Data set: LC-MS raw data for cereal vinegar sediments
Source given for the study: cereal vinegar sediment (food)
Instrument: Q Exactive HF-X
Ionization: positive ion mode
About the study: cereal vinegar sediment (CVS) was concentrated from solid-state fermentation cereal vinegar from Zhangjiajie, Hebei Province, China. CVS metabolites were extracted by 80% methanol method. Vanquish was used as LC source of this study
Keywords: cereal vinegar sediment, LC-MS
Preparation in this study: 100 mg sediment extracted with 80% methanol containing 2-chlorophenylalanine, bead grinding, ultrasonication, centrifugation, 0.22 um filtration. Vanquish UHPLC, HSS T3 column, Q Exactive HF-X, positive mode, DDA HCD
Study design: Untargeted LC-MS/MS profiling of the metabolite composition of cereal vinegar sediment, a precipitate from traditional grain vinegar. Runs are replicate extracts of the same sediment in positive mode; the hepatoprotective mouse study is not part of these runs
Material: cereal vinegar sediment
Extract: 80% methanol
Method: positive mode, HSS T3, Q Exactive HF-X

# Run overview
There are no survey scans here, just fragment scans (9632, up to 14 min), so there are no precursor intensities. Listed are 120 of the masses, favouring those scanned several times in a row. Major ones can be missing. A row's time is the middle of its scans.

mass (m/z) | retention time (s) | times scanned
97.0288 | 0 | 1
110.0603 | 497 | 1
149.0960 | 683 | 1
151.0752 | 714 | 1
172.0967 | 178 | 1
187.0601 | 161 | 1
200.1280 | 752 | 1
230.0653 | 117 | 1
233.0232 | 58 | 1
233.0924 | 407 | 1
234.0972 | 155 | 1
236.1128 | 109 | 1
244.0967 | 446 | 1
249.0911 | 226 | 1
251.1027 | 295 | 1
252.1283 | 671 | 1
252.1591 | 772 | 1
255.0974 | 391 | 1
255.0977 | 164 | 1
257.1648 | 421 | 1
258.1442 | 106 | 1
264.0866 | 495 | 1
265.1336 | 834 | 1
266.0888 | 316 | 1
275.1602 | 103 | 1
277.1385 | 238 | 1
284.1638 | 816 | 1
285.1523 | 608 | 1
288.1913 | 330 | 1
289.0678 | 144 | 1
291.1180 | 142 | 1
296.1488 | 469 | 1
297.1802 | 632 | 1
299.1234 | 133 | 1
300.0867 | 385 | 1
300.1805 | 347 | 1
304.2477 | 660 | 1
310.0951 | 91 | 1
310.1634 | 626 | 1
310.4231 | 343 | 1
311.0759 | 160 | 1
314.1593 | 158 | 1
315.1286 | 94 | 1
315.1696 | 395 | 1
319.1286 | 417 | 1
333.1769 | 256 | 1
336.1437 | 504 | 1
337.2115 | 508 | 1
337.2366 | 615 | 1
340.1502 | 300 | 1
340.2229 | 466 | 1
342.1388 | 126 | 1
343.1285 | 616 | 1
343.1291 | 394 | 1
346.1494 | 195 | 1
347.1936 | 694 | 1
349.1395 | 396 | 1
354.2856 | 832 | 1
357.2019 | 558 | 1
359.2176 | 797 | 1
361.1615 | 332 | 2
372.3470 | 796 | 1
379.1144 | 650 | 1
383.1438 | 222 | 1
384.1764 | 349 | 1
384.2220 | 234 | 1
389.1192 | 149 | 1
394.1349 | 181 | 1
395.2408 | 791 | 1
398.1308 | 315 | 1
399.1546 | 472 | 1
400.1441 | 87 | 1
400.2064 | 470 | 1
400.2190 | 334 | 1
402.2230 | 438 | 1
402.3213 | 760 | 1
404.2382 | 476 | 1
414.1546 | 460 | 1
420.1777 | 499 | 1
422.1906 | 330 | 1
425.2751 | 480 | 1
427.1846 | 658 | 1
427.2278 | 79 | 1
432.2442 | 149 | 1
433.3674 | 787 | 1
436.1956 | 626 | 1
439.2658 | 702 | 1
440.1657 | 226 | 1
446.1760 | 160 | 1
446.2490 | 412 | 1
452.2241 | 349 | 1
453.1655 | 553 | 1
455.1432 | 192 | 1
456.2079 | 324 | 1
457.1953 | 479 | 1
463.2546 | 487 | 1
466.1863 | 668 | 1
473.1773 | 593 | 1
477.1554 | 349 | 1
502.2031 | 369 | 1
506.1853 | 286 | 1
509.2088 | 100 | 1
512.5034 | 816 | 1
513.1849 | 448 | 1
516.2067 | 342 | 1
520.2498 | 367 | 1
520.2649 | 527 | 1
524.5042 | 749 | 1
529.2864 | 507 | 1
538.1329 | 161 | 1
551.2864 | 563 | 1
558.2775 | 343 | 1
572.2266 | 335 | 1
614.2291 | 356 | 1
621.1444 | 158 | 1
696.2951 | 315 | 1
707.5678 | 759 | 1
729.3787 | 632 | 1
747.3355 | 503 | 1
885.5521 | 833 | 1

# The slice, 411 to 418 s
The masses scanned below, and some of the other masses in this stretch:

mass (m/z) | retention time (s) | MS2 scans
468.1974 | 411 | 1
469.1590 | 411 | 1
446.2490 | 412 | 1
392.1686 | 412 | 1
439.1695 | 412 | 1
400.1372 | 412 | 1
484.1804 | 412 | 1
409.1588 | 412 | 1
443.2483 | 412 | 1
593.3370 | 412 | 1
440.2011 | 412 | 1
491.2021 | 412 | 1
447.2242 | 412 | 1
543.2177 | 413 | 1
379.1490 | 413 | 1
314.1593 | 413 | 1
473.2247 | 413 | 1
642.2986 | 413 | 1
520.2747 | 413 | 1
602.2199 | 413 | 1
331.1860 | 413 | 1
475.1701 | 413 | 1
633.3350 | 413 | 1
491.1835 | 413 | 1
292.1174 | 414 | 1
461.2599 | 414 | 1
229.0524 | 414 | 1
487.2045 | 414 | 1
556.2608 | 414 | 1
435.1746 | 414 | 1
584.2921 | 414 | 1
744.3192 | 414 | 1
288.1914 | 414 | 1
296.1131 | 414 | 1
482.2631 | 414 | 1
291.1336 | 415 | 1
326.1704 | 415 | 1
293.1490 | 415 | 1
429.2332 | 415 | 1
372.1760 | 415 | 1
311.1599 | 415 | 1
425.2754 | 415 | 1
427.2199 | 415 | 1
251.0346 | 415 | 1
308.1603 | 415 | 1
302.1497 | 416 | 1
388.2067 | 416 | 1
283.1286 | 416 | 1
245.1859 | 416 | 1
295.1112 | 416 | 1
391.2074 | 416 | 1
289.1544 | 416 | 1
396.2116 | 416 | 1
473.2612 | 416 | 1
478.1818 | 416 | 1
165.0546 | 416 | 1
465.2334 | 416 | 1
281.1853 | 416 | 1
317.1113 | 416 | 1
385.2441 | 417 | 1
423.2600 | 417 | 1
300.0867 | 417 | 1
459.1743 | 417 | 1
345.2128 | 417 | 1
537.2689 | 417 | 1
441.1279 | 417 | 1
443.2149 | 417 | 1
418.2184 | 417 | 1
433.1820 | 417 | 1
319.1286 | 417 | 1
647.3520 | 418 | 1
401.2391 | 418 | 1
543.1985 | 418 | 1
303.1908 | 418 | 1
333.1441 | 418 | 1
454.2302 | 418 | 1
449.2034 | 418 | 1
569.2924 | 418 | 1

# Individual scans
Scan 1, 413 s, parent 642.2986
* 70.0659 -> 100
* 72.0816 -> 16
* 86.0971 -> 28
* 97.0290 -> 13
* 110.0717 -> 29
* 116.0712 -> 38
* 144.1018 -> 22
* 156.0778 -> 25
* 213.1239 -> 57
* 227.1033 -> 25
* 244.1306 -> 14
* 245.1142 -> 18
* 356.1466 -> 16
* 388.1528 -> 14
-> Small ions: 156.0778 C6H10N3O2+, 116.0712 C5H10NO2+, 110.0717 C5H8N3+, 97.0290 C5H5O2+, 86.0971 C5H12N+, 72.0816 C4H10N+, 70.0659 C4H8N+.

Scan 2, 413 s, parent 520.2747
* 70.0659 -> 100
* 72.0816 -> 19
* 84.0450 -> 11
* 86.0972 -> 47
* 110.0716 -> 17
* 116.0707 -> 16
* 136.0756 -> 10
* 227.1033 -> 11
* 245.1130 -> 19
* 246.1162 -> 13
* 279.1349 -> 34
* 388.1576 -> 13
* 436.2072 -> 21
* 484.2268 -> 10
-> Small ions: 116.0707 C5H10NO2+, 110.0716 C5H8N3+, 86.0972 C5H12N+, 84.0450 C4H6NO+, 72.0816 C4H10N+, 70.0659 C4H8N+.

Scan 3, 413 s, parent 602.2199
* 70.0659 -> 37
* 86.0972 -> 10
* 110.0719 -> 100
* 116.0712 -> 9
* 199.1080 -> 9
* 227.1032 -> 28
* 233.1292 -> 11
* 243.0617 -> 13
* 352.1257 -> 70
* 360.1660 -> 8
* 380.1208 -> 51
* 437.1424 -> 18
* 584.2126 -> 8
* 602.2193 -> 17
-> Small ions: 116.0712 C5H10NO2+, 110.0719 C5H8N3+, 86.0972 C5H12N+, 70.0659 C4H8N+.

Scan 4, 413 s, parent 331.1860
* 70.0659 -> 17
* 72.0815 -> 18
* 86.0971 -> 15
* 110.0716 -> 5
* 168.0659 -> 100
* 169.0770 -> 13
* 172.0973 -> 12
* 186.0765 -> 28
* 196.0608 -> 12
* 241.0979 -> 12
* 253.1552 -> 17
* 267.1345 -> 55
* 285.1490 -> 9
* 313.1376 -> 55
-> Small ions: 172.0973 C8H14NO3+, 168.0659 C8H10NO3+, 110.0716 C5H8N3+, 86.0971 C5H12N+, 72.0815 C4H10N+, 70.0659 C4H8N+.

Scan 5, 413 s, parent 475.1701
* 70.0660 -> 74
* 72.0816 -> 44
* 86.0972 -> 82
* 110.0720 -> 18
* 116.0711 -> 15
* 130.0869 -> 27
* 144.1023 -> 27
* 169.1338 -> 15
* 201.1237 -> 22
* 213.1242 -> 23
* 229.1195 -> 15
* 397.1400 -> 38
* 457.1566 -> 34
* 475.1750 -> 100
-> Small ions: 144.1023 C7H14NO2+, 130.0869 C6H12NO2+, 116.0711 C5H10NO2+, 110.0720 C5H8N3+, 86.0972 C5H12N+, 72.0816 C4H10N+, 70.0660 C4H8N+.

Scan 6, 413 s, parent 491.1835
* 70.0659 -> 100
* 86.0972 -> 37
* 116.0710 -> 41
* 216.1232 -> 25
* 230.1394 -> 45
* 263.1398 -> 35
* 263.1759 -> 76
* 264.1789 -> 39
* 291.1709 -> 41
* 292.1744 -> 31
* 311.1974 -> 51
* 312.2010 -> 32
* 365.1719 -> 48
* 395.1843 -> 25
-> Small ions: 116.0710 C5H10NO2+, 86.0972 C5H12N+, 70.0659 C4H8N+.

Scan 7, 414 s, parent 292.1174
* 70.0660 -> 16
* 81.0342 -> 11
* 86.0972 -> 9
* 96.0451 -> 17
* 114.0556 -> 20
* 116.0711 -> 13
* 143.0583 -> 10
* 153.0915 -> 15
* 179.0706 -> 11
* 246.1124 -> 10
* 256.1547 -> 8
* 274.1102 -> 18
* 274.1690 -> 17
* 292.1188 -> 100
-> Tentative composition C15H18NO5+. A better scan would help confirm this.
Peak formulas, by exact mass: 70.0660 C4H8N+; 81.0342 C5H5O+; 86.0972 C5H12N+; 96.0451 C5H6NO+; 114.0556 C5H8NO2+; 116.0711 C5H10NO2+; 153.0915 C9H13O2+; 179.0706 C10H11O3+; 292.1188 C15H18NO5+ precursor

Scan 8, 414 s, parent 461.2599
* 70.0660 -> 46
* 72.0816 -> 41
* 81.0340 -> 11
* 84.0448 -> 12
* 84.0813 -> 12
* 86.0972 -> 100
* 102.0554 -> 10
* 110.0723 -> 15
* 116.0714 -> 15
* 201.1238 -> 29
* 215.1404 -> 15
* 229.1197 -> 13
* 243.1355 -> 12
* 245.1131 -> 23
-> C20H37N4O8+; most likely C20H36N4O8 as [M+H]+. No structure assigned.
Peak formulas, by exact mass: 70.0660 C4H8N+; 72.0816 C4H10N+; 81.0340 C5H5O+; 84.0448 C4H6NO+; 84.0813 C5H10N+; 86.0972 C5H12N+; 102.0554 C4H8NO2+; 110.0723 C5H8N3+; 116.0714 C5H10NO2+; 201.1238 C9H17N2O3+; 215.1404 C10H19N2O3+; 229.1197 C10H17N2O4+; 243.1355 C11H19N2O4+

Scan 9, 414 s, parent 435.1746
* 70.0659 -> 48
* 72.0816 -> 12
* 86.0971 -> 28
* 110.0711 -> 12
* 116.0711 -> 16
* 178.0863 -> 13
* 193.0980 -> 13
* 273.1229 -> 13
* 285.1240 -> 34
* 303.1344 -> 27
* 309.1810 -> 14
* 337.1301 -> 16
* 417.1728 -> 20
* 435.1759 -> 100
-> Mass differences fit C5H8O4 to 303.1344, C6H10O5 to 273.1229. Small ions: 116.0711 C5H10NO2+, 86.0971 C5H12N+, 72.0816 C4H10N+, 70.0659 C4H8N+.

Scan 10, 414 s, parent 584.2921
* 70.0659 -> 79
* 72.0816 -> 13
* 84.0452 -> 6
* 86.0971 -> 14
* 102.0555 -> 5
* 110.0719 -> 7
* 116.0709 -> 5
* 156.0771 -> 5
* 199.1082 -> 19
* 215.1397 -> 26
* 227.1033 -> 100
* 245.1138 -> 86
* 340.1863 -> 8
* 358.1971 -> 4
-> C26H42N5O10+; most likely C26H41N5O10 as [M+H]+. No structure assigned. Likely class: Polypeptides.
Peak formulas, by exact mass: 70.0659 C4H8N+; 72.0816 C4H10N+; 84.0452 C4H6NO+; 86.0971 C5H12N+; 102.0555 C4H8NO2+; 110.0719 C5H8N3+; 116.0709 C5H10NO2+; 156.0771 C6H10N3O2+; 199.1082 C9H15N2O3+; 215.1397 C10H19N2O3+; 227.1033 C10H15N2O4+; 245.1138 C10H17N2O5+

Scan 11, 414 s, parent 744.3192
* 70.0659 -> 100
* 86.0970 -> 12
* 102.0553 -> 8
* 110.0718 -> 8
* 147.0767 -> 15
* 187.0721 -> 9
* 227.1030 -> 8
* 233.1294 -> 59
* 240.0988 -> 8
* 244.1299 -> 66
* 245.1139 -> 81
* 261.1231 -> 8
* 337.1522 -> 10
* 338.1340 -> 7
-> Small ions: 147.0767 C5H11N2O3+, 110.0718 C5H8N3+, 102.0553 C4H8NO2+, 86.0970 C5H12N+, 70.0659 C4H8N+.

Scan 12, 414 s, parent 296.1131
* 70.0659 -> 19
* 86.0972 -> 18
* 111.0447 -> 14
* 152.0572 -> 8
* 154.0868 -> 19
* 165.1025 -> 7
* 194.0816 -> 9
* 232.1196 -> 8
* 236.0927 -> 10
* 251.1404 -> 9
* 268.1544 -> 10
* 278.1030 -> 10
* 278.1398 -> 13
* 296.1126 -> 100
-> Composition C14H18NO6+; not identified further.
Peak formulas, by exact mass: 70.0659 C4H8N+; 86.0972 C5H12N+; 111.0447 C6H7O2+; 154.0868 C8H12NO2+; 194.0816 C10H12NO3+; 236.0927 C12H14NO4+ (loss of C2H4O2); 278.1030 C14H16NO5+ (loss of H2O); 296.1126 C14H18NO6+ precursor

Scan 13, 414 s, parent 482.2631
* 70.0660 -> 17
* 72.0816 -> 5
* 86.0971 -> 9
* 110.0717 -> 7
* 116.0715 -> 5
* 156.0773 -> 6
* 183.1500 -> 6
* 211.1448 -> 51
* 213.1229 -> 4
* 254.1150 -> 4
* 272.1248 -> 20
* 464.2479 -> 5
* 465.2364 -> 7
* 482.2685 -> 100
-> Small ions: 156.0773 C6H10N3O2+, 116.0715 C5H10NO2+, 110.0717 C5H8N3+, 86.0971 C5H12N+, 72.0816 C4H10N+, 70.0660 C4H8N+. Tentative formulas, best first: C27H36N3O5+, score 0.25.

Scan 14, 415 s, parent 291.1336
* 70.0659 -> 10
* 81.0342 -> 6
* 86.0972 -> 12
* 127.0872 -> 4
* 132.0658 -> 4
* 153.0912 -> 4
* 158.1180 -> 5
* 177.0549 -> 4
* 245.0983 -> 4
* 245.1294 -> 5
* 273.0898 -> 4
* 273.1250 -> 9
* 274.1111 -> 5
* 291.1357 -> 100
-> Composition C15H19N2O4+; not identified further.
Peak formulas, by exact mass: 70.0659 C4H8N+; 81.0342 C5H5O+; 86.0972 C5H12N+; 127.0872 C6H11N2O+; 132.0658 C5H10NO3+; 153.0912 C9H13O2+; 177.0549 C10H9O3+; 245.1294 C14H17N2O2+ (loss of CH2O2); 273.1250 C15H17N2O3+ (loss of H2O); 291.1357 C15H19N2O4+ precursor

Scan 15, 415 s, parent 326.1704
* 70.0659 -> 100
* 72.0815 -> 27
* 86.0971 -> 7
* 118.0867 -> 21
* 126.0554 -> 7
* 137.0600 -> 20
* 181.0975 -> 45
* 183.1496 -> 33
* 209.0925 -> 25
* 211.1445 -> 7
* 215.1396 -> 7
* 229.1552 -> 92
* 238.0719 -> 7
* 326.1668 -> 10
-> C15H24N3O5+; most likely C15H23N3O5 as [M+H]+. No structure assigned.
Possible structures for C15H23N3O5 [M+H]+ (probability): CC(C)C(NC(=O)C1CCCN1C(=O)C1CCC(=O)N1)C(=O)O (in silico) 0.10; none of these 0.90
Peak formulas, by exact mass: 70.0659 C4H8N+; 72.0815 C4H10N+; 86.0971 C5H12N+; 118.0867 C5H12NO2+; 126.0554 C6H8NO2+; 137.0600 C8H9O2+; 181.0975 C9H13N2O2+; 183.1496 C10H19N2O+; 209.0925 C10H13N2O3+; 211.1445 C11H19N2O2+; 215.1396 C10H19N2O3+; 229.1552 C11H21N2O3+ (loss of C4H3NO2); 238.0719 C11H12NO5+ (loss of C4H12N2)

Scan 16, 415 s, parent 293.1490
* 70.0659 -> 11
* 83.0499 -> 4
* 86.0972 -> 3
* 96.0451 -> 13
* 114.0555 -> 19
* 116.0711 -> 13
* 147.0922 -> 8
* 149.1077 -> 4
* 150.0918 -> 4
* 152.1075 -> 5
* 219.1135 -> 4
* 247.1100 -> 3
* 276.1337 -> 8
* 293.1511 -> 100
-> Tentative composition C15H21N2O4+.
Peak formulas, by exact mass: 70.0659 C4H8N+; 83.0499 C5H7O+; 86.0972 C5H12N+; 96.0451 C5H6NO+; 114.0555 C5H8NO2+; 116.0711 C5H10NO2+; 147.0922 C9H11N2+; 149.1077 C9H13N2+; 150.0918 C9H12NO+; 152.1075 C9H14NO+; 219.1135 C12H15N2O2+ (loss of C3H6O2); 293.1511 C15H21N2O4+ precursor

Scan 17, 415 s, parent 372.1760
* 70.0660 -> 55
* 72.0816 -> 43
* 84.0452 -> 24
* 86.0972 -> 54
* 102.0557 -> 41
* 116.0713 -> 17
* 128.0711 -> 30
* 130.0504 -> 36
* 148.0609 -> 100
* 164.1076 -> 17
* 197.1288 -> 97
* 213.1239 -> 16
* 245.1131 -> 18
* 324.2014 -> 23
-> C16H26N3O7+; most likely C16H25N3O7 as [M+H]+. No structure assigned.
Peak formulas, by exact mass: 70.0660 C4H8N+; 72.0816 C4H10N+; 84.0452 C4H6NO+; 86.0972 C5H12N+; 102.0557 C4H8NO2+; 116.0713 C5H10NO2+; 128.0711 C6H10NO2+; 130.0504 C5H8NO3+; 148.0609 C5H10NO4+; 164.1076 C10H14NO+; 197.1288 C10H17N2O2+; 213.1239 C10H17N2O3+

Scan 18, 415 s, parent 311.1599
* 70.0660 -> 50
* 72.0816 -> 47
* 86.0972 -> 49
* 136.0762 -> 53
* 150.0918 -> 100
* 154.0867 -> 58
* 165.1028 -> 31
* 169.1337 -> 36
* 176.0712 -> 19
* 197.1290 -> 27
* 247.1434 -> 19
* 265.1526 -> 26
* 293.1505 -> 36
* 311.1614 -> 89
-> C15H23N2O5+; most likely C15H22N2O5 as [M+H]+. No structure assigned.
Peak formulas, by exact mass: 70.0660 C4H8N+; 72.0816 C4H10N+; 86.0972 C5H12N+; 136.0762 C8H10NO+; 150.0918 C9H12NO+; 154.0867 C8H12NO2+; 165.1028 C9H13N2O+; 169.1337 C9H17N2O+; 176.0712 C10H10NO2+; 197.1290 C10H17N2O2+; 293.1505 C15H21N2O4+ (loss of H2O); 311.1614 C15H23N2O5+ precursor

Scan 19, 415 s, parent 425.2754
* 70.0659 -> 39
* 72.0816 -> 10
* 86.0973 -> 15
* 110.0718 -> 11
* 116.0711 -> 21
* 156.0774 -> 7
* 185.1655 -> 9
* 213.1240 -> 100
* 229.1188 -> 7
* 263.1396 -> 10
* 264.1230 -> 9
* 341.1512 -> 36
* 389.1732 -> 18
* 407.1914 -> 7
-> C21H37N4O5+; most likely C21H36N4O5 as [M+H]+. No structure assigned.
Peak formulas, by exact mass: 70.0659 C4H8N+; 72.0816 C4H10N+; 86.0973 C5H12N+; 110.0718 C5H8N3+; 116.0711 C5H10NO2+; 156.0774 C6H10N3O2+; 185.1655 C10H21N2O+; 213.1240 C10H17N2O3+; 229.1188 C10H17N2O4+; 263.1396 C14H19N2O3+

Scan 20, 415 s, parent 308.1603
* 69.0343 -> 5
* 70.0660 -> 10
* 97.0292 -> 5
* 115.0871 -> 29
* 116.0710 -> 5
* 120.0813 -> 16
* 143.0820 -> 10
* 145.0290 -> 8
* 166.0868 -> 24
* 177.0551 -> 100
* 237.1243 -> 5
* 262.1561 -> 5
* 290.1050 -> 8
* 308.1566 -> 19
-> C15H22N3O4+; most likely C15H21N3O4 as [M+H]+. No structure assigned.
Peak formulas, by exact mass: 69.0343 C4H5O+; 70.0660 C4H8N+; 97.0292 C5H5O2+; 115.0871 C5H11N2O+; 116.0710 C5H10NO2+; 120.0813 C8H10N+; 143.0820 C6H11N2O2+; 145.0290 C9H5O2+; 166.0868 C9H12NO2+; 177.0551 C10H9O3+; 237.1243 C12H17N2O3+ (loss of C3H5NO); 262.1561 C14H20N3O2+ (loss of CH2O2)

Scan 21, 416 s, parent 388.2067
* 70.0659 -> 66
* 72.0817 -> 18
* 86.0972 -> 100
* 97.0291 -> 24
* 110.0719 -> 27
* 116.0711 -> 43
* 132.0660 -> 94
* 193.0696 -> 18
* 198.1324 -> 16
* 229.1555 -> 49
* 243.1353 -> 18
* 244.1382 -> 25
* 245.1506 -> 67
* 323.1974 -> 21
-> C17H30N3O7+; most likely C17H29N3O7 as [M+H]+. No structure assigned.
Peak formulas, by exact mass: 70.0659 C4H8N+; 72.0817 C4H10N+; 86.0972 C5H12N+; 97.0291 C5H5O2+; 110.0719 C5H8N3+; 116.0711 C5H10NO2+; 132.0660 C5H10NO3+; 229.1555 C11H21N2O3+; 243.1353 C11H19N2O4+; 245.1506 C11H21N2O4+

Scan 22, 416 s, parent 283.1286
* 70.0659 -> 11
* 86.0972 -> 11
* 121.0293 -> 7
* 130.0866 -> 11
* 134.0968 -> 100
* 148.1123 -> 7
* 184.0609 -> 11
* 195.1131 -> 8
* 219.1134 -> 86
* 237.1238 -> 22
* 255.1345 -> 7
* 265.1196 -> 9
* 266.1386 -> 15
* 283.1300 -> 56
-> Composition C13H19N2O5+; not identified further.
Peak formulas, by exact mass: 70.0659 C4H8N+; 86.0972 C5H12N+; 121.0293 C7H5O2+; 130.0866 C6H12NO2+; 134.0968 C9H12N+; 148.1123 C10H14N+; 184.0609 C8H10NO4+ (loss of C5H9NO); 195.1131 C10H15N2O2+ (loss of C3H4O3); 219.1134 C12H15N2O2+ (loss of CH2O2 + H2O); 237.1238 C12H17N2O3+ (loss of CH2O2); 255.1345 C12H19N2O4+ (loss of CO); 265.1196 C13H17N2O4+ (loss of H2O); 283.1300 C13H19N2O5+ precursor

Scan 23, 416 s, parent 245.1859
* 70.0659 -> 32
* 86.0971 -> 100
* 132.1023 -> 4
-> [M+H]+ of C12H24N2O3; a weak lead is H-Leu-Ile-OH, CCC(C)C(NC(=O)C(N)CC(C)C)C(=O)O or something close to it. Likely class: Carboxylic acids and derivatives.
Peak formulas, by exact mass: 70.0659 C4H8N+; 86.0971 C5H12N+

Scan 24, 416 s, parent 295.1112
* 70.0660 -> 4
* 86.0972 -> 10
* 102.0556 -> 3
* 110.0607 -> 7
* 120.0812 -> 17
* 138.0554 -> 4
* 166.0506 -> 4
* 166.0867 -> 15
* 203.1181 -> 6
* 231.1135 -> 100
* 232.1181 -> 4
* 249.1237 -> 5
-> Tentative composition C14H19N2O3S+.
Peak formulas, by exact mass: 86.0972 C5H12N+; 110.0607 C6H8NO+; 120.0812 C8H10N+; 166.0506 C8H8NO3+; 166.0867 C9H12NO2+; 203.1181 C12H15N2O+ (loss of C2H4O2S); 231.1135 C13H15N2O2+ (loss of CH4OS); 249.1237 C13H17N2O3+ (loss of CH2S)

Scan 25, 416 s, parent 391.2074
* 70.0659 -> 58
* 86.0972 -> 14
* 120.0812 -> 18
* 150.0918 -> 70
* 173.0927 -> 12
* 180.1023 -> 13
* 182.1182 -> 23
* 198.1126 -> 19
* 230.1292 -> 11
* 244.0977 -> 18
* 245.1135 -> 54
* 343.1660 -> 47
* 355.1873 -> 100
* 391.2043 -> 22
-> Mass differences fit 2 H2O to 355.1873. Small ions: 173.0927 C7H13N2O3+, 150.0918 C9H12NO+, 120.0812 C8H10N+, 86.0972 C5H12N+, 70.0659 C4H8N+. Tentative formulas, best first: C17H31N2O8+, score 0.45.

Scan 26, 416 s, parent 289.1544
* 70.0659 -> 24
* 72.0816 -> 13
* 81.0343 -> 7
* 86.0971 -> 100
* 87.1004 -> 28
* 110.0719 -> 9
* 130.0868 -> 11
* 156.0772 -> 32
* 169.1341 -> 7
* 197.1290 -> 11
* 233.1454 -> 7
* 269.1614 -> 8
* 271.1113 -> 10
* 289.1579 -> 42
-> C16H21N2O3+; most likely C16H20N2O3 as [M+H]+. No structure assigned.
Peak formulas, by exact mass: 70.0659 C4H8N+; 72.0816 C4H10N+; 81.0343 C5H5O+; 86.0971 C5H12N+; 130.0868 C6H12NO2+; 169.1341 C9H17N2O+; 197.1290 C10H17N2O2+ (loss of C6H4O); 289.1579 C16H21N2O3+ precursor

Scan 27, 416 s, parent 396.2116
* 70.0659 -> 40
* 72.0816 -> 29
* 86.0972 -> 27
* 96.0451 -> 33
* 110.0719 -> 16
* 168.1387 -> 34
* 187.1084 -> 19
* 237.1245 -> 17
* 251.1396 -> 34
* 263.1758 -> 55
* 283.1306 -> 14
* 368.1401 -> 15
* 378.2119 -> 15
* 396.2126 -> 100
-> Tentative composition C17H31N3NaO6+. This ion alone may not settle the call.
Peak formulas, by exact mass: 70.0659 C4H8N+; 72.0816 C4H10N+; 86.0972 C5H12N+; 96.0451 C5H6NO+; 110.0719 C5H8N3+; 168.1387 C10H18NO+; 187.1084 C8H15N2O3+; 237.1245 C12H17N2O3+; 251.1396 C13H19N2O3+; 263.1758 C15H23N2O2+; 283.1306 C13H19N2O5+; 396.2126 C17H31N3NaO6+ precursor

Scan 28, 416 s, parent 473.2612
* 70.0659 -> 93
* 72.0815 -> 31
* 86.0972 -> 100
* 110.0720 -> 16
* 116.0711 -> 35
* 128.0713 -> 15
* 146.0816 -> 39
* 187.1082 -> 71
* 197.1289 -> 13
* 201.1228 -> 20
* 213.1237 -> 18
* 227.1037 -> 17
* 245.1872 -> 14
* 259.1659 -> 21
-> Tentative composition C21H37N4O8+. This ion alone may not settle the call.
Peak formulas, by exact mass: 70.0659 C4H8N+; 72.0815 C4H10N+; 86.0972 C5H12N+; 110.0720 C5H8N3+; 116.0711 C5H10NO2+; 128.0713 C6H10NO2+; 146.0816 C6H12NO3+; 187.1082 C8H15N2O3+; 197.1289 C10H17N2O2+; 213.1237 C10H17N2O3+; 227.1037 C10H15N2O4+; 245.1872 C12H25N2O3+; 259.1659 C12H23N2O4+

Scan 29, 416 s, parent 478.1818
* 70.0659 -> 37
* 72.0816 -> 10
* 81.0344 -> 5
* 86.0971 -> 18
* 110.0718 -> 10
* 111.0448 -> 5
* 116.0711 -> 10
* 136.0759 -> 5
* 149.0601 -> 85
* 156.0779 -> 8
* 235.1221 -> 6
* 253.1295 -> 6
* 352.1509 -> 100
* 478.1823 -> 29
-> Tentative composition C22H28N3O9+.
Peak formulas, by exact mass: 70.0659 C4H8N+; 72.0816 C4H10N+; 81.0344 C5H5O+; 86.0971 C5H12N+; 110.0718 C5H8N3+; 111.0448 C6H7O2+; 116.0711 C5H10NO2+; 136.0759 C8H10NO+; 149.0601 C9H9O2+; 156.0779 C6H10N3O2+; 253.1295 C10H21O7+; 352.1509 C16H22N3O6+; 478.1823 C22H28N3O9+ precursor

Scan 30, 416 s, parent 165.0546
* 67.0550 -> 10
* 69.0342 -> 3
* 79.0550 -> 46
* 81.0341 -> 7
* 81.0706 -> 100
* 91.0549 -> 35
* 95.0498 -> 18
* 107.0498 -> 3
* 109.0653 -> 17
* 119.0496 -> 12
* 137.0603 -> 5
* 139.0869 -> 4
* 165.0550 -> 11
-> Composition C9H9O3+; not identified further.
Peak formulas, by exact mass: 67.0550 C5H7+ (loss of C4H2O3); 79.0550 C6H7+ (loss of C3H2O3); 81.0341 C5H5O+ (loss of C4H4O2); 81.0706 C6H9+ (loss of C3O3); 91.0549 C7H7+ (loss of C2H2O3); 95.0498 C6H7O+ (loss of C3H2O2); 109.0653 C7H9O+ (loss of C2O2); 119.0496 C8H7O+ (loss of CH2O2); 137.0603 C8H9O2+ (loss of CO); 165.0550 C9H9O3+ precursor

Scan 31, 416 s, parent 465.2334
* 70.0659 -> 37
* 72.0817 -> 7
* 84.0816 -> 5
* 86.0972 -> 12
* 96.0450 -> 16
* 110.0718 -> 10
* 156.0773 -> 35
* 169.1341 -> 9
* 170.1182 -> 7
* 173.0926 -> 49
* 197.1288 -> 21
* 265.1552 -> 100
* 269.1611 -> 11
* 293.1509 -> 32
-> Tentative composition C22H33N4O7+.
Peak formulas, by exact mass: 70.0659 C4H8N+; 72.0817 C4H10N+; 84.0816 C5H10N+; 86.0972 C5H12N+; 96.0450 C5H6NO+; 110.0718 C5H8N3+; 156.0773 C6H10N3O2+; 169.1341 C9H17N2O+; 170.1182 C9H16NO2+; 173.0926 C7H13N2O3+; 197.1288 C10H17N2O2+; 265.1552 C14H21N2O3+; 293.1509 C15H21N2O4+

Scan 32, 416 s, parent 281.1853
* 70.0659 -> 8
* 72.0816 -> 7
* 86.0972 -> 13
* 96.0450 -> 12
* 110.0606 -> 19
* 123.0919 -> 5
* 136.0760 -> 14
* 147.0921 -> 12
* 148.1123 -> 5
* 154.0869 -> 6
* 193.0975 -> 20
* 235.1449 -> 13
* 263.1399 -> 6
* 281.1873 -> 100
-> Mass differences fit C2H6O to 235.1449. Small ions: 154.0869 C8H12NO2+, 148.1123 C10H14N+, 147.0921 C9H11N2+, 136.0760 C8H10NO+, 123.0919 C7H11N2+, 110.0606 C6H8NO+, 96.0450 C5H6NO+, 86.0972 C5H12N+, 72.0816 C4H10N+, 70.0659 C4H8N+. Tentative formulas, best first: C15H25N2O3+, score 0.39.

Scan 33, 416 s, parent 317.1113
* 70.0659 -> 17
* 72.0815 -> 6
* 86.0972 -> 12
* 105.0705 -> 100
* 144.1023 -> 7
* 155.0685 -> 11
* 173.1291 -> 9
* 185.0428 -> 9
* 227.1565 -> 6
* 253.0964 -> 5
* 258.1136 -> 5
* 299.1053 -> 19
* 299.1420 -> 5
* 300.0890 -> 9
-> Small ions: 173.1291 C8H17N2O2+, 144.1023 C7H14NO2+, 105.0705 C8H9+, 86.0972 C5H12N+, 72.0815 C4H10N+, 70.0659 C4H8N+.

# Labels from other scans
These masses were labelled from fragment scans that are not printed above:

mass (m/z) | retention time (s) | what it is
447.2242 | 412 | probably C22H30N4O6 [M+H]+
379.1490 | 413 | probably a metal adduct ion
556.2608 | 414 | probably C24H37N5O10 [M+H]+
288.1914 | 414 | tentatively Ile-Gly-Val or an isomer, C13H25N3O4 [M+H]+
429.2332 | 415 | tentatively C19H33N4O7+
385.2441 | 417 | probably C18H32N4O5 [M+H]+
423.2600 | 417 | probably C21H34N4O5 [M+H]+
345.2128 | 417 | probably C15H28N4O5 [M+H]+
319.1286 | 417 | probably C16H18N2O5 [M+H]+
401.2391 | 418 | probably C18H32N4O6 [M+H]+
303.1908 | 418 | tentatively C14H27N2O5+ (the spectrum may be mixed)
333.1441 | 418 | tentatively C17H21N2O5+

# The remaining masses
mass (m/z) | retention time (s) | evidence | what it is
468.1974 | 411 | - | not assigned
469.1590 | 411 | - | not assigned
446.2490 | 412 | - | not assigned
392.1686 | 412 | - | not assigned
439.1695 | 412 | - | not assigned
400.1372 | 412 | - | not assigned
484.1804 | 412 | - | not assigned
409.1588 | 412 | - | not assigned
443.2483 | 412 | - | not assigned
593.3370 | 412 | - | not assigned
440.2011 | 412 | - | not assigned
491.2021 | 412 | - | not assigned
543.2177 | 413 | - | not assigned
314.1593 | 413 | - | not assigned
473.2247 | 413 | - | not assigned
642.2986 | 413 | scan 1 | not assigned
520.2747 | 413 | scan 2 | not assigned
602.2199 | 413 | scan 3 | not assigned
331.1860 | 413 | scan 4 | not assigned
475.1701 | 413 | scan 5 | not assigned
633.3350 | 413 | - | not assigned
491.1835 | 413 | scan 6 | not assigned
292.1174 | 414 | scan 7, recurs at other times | tentatively C15H18NO5+ (perhaps background, or a peak's tail)
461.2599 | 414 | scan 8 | probably C20H36N4O8 [M+H]+
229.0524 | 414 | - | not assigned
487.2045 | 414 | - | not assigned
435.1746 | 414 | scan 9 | not assigned
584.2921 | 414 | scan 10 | probably C26H41N5O10 [M+H]+
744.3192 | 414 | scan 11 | not assigned
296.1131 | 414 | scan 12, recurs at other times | C14H18NO6+ (perhaps background, or a peak's tail)
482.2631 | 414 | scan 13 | not assigned
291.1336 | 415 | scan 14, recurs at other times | C15H19N2O4+ (perhaps background, or a peak's tail)
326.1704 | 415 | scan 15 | probably C15H23N3O5 [M+H]+
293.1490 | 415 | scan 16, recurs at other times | tentatively C15H21N2O4+ (perhaps background, or a peak's tail)
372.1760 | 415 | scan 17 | probably C16H25N3O7 [M+H]+
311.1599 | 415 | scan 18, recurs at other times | probably C15H22N2O5 [M+H]+ (perhaps background, or a peak's tail)
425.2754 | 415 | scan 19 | probably C21H36N4O5 [M+H]+
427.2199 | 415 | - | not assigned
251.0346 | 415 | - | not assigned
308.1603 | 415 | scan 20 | probably C15H21N3O4 [M+H]+
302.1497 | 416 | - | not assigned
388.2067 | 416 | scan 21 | probably C17H29N3O7 [M+H]+
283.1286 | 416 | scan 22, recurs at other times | C13H19N2O5+ (perhaps background, or a peak's tail)
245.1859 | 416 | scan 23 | tentatively H-Leu-Ile-OH or an isomer, C12H24N2O3 [M+H]+
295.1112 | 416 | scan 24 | tentatively C14H19N2O3S+
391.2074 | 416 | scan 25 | not assigned
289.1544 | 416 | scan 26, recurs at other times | probably C16H20N2O3 [M+H]+ (perhaps background, or a peak's tail)
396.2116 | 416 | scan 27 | tentatively C17H31N3NaO6+
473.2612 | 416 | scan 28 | tentatively C21H37N4O8+
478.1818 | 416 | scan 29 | tentatively C22H28N3O9+
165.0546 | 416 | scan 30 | C9H9O3+
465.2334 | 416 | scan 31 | tentatively C22H33N4O7+
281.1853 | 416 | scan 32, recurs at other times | not assigned (perhaps background, or a peak's tail)
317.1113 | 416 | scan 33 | not assigned
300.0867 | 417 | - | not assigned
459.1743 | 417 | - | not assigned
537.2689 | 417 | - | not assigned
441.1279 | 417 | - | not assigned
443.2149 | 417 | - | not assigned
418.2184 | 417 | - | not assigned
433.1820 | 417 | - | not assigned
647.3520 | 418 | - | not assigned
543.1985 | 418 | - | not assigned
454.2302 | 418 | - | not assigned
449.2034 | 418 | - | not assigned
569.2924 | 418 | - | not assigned